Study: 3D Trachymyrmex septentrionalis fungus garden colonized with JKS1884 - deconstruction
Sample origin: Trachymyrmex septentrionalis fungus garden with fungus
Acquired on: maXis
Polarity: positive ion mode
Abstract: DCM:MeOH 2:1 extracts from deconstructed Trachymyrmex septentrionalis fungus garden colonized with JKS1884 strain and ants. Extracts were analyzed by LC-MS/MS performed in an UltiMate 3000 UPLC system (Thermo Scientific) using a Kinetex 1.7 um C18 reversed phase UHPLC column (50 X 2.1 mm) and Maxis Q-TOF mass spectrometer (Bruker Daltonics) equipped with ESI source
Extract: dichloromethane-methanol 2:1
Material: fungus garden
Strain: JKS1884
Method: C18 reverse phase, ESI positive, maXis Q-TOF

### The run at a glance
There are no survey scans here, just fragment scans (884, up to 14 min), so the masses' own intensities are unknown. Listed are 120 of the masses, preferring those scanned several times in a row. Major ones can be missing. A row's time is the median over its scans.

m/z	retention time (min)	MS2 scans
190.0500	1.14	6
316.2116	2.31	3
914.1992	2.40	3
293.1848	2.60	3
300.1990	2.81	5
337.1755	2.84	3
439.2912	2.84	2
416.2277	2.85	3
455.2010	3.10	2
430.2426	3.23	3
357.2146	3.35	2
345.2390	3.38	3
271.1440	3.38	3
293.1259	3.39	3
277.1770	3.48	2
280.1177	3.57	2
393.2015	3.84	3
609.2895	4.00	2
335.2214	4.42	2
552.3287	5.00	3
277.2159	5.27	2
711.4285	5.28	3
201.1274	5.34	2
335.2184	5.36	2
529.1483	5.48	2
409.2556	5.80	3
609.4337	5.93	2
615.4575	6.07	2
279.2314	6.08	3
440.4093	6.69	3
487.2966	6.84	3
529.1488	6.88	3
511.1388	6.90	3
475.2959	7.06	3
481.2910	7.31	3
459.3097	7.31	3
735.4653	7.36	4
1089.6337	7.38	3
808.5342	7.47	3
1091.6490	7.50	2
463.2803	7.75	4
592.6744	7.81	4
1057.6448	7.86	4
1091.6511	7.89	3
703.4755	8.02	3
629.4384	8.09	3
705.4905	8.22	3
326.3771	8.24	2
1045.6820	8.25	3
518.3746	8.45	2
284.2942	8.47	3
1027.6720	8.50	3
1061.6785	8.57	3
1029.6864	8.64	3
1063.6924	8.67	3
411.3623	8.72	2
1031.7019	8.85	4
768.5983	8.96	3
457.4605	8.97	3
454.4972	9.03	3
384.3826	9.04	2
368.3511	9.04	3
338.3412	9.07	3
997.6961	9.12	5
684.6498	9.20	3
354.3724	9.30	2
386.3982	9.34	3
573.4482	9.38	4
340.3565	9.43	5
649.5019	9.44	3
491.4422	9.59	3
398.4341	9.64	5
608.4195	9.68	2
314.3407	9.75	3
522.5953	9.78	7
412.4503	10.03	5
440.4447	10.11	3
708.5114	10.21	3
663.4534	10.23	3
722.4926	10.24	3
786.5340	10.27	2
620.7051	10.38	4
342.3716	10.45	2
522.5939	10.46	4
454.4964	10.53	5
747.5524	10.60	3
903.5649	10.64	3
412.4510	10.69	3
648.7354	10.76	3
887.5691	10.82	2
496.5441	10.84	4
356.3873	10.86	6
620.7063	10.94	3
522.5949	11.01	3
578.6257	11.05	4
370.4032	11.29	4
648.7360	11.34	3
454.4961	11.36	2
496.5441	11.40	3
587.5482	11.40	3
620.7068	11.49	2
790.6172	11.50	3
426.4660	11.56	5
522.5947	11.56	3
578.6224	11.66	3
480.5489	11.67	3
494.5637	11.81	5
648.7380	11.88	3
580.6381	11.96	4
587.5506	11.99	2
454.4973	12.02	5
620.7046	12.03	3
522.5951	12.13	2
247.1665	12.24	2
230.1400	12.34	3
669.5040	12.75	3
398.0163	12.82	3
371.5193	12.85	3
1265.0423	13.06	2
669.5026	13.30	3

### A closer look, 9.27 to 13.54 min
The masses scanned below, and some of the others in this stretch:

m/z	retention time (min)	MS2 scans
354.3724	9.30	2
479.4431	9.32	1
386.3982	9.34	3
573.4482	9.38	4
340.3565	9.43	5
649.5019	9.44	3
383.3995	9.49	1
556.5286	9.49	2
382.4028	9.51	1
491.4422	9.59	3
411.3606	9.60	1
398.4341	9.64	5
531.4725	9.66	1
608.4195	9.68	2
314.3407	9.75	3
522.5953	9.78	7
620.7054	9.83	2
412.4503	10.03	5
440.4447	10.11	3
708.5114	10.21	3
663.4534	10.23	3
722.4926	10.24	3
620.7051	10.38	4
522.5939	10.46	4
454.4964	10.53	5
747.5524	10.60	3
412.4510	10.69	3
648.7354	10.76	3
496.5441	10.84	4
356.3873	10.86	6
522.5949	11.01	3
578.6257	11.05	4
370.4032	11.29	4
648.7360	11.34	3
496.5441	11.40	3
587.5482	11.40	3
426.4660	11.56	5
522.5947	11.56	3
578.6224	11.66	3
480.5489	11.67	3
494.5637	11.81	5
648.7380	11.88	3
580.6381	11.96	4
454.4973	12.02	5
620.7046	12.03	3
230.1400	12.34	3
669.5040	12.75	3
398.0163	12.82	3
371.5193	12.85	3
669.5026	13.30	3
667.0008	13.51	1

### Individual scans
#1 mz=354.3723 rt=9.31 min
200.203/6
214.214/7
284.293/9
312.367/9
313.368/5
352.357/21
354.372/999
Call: Tentative composition C23H48NO+. A better scan would help confirm this.

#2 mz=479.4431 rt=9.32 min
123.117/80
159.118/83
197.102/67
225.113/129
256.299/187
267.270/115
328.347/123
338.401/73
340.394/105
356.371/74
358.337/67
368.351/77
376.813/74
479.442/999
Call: Ion formula C29H60NaO3+; adduct and structure open. This ion alone may not settle the call.

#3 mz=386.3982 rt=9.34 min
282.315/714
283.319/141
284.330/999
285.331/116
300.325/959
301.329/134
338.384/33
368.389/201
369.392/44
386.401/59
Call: Ion C24H52NO2+, likely [M+H]+ of C24H51NO2; structure open. (p = 0.72).
Peak formulas, by exact mass: m/z 386.401 C24H52NO2+ precursor | m/z 368.389 C24H50NO+ loss of H2O | m/z 284.330 C19H42N+ | m/z 282.315 C19H40N+

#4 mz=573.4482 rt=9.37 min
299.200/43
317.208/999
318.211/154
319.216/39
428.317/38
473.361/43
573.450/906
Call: Tentative composition C36H61O5+. A better scan would help confirm this.

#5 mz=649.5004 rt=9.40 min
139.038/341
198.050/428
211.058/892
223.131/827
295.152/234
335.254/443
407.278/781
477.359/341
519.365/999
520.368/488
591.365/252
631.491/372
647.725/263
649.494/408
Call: Tentative composition C37H70NaO7+. A better scan would help confirm this. (p = 0.76).
Peak formulas, by exact mass: m/z 631.491 C37H68NaO6+ loss of H2O | m/z 519.365 C29H52NaO6+ | m/z 477.359 C27H50NaO5+ | m/z 407.278 C22H40NaO5+ | m/z 295.152 C14H24NaO5+ | m/z 223.131 C11H20NaO3+ | m/z 211.058 C8H12NaO5+ | m/z 139.038 C5H8NaO3+

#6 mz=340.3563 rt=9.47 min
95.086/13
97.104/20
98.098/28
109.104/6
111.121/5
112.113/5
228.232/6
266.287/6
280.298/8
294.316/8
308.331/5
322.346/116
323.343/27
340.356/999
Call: Ion formula C22H46NO+; adduct and structure open. (p = 0.92).
Peak formulas, by exact mass: m/z 340.356 C22H46NO+ precursor | m/z 322.346 C22H44N+ loss of H2O | m/z 308.331 C21H42N+ loss of CH4O | m/z 294.316 C20H40N+ loss of C2H6O | m/z 228.232 C14H30NO+ | m/z 112.113 C7H14N+ | m/z 98.098 C6H12N+ | m/z 95.086 C7H11+

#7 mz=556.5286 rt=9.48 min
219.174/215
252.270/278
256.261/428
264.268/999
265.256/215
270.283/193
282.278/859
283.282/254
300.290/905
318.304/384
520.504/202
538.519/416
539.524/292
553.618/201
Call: Probably Cer 34:0;O3, C34H69NO4, as [M+H]+. (p = 0.77).
Peak formulas, by exact mass: m/z 538.519 C34H68NO3+ loss of H2O | m/z 300.290 C18H38NO2+ | m/z 282.278 C18H36NO+ | m/z 264.268 C18H34N+ | m/z 252.270 C17H34N+ | m/z 219.174 C15H23O+

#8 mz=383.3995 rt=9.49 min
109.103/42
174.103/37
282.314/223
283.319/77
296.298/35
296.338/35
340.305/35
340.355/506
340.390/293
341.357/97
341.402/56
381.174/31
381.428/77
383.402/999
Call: Tentative composition C24H51N2O+. A better scan would help confirm this.

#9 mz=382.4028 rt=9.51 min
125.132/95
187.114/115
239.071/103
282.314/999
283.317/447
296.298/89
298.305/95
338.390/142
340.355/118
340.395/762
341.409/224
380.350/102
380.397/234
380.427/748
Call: Tentative composition C25H52NO+. A better scan would help confirm this.

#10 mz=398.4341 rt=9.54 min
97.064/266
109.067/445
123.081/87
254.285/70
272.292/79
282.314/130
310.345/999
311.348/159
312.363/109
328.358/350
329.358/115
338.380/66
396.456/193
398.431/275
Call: Tentative composition C26H56NO+.

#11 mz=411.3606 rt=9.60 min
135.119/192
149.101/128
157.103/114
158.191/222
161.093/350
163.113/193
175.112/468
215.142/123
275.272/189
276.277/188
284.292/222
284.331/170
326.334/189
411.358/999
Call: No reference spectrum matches. No formula scored well. By mass alone: 163.113 C11H15O+, 158.191 C10H24N+.

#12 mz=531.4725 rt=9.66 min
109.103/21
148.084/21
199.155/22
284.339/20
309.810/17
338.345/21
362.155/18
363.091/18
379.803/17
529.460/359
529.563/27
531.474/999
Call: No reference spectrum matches. Ranked ion formulas (unconfirmed): C30H63N2O5+, score 0.14.

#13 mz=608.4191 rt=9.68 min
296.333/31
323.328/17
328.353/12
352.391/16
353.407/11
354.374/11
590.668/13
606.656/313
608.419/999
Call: Tentative composition C36H60NNaO3P+. This ion alone may not settle the call.

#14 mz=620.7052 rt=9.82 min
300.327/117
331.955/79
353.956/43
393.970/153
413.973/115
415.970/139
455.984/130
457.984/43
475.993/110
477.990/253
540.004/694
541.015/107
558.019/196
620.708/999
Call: Reads as inorganic or metal-containing ion. (p = 0.80)

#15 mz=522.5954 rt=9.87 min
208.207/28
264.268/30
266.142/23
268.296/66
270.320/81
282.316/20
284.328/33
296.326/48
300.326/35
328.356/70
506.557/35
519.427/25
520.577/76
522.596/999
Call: Tentative composition C36H76N+.

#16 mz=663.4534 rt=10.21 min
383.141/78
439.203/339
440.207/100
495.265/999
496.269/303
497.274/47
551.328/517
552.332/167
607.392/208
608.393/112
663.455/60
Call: C42H63O4P, seen as [M+H]+. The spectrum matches Tris(2,4-di-tert-butylphenyl)phosphate, CC(C)(C)c1ccc(OP(=O)(Oc2ccc(C(C)(C)C)cc2C(C)(C)C)Oc2ccc(C(C)(C)C)cc2C(C)(C)C)c(C(C)(C)C)c1 (MSI level 2).
Peak formulas, by exact mass: m/z 663.455 C42H64O4P+ precursor | m/z 607.392 C38H56O4P+ loss of C4H8 | m/z 551.328 C34H48O4P+ | m/z 495.265 C30H40O4P+ | m/z 439.203 C26H32O4P+ | m/z 383.141 C22H24O4P+

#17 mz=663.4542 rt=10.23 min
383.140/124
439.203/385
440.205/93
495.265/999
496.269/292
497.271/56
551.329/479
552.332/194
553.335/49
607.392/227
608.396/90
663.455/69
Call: Tris(2,4-di-tert-butylphenyl)phosphate, C42H63O4P, [M+H]+, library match (level 2). SMILES CC(C)(C)c1ccc(OP(=O)(Oc2ccc(C(C)(C)C)cc2C(C)(C)C)Oc2ccc(C(C)(C)C)cc2C(C)(C)C)c(C(C)(C)C)c1.
Peak formulas, by exact mass: m/z 663.455 C42H64O4P+ precursor | m/z 607.392 C38H56O4P+ loss of C4H8 | m/z 551.329 C34H48O4P+ | m/z 495.265 C30H40O4P+ | m/z 439.203 C26H32O4P+ | m/z 383.140 C22H24O4P+

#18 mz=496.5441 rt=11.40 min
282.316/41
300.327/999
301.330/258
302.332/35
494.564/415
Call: Ion formula C33H70NO+; adduct and structure open. (p = 1.00).
Peak formulas, by exact mass: m/z 300.327 C19H42NO+ | m/z 282.316 C19H40N+

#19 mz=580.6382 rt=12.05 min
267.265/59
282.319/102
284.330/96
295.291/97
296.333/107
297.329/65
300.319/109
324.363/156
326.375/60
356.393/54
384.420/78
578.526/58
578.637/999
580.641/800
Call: Tentative composition C39H82NO+.

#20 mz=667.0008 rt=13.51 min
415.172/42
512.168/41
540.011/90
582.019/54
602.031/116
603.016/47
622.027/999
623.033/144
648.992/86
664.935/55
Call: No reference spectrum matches. Ranked ion formulas (unconfirmed): C21H19N2O19S2+, score 0.11.

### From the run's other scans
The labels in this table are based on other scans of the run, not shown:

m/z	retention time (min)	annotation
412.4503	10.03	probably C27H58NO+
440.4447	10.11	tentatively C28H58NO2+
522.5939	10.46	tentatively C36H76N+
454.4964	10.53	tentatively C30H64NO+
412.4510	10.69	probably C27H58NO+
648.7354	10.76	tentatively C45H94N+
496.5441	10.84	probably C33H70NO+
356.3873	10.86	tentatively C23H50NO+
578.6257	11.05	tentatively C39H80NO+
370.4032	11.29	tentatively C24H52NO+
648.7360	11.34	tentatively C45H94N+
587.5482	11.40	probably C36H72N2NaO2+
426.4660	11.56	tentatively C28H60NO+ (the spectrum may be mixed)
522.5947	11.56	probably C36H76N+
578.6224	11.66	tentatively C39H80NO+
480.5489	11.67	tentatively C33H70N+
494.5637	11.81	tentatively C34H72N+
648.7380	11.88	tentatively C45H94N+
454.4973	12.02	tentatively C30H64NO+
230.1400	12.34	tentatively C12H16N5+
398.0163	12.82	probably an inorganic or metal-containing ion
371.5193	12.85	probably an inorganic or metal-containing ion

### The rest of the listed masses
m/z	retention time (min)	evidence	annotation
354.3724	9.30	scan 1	tentatively C23H48NO+
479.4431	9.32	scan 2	probably C29H60NaO3+
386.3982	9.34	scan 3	probably C24H51NO2 [M+H]+
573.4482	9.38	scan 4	tentatively C36H61O5+
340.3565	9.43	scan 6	C22H46NO+
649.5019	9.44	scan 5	tentatively C37H70NaO7+
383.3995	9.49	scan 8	tentatively C24H51N2O+
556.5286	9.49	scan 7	likely Cer 34:0;O3, C34H69NO4 [M+H]+
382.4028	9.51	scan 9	tentatively C25H52NO+
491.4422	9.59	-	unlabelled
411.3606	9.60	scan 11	unlabelled
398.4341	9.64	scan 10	tentatively C26H56NO+
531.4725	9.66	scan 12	unlabelled
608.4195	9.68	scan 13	tentatively C36H60NNaO3P+
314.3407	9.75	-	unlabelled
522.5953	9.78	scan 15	tentatively C36H76N+
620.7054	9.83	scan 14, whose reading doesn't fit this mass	unlabelled
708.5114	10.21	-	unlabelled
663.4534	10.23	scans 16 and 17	putatively Tris(2,4-di-tert-butylphenyl)phosphate, C42H63O4P [M+H]+, usually a lab contaminant
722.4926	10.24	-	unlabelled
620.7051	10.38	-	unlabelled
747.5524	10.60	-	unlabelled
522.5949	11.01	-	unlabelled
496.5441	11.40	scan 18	C33H70NO+
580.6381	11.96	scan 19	tentatively C39H82NO+
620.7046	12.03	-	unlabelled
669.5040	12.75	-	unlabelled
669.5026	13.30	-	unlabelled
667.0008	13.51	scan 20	unlabelled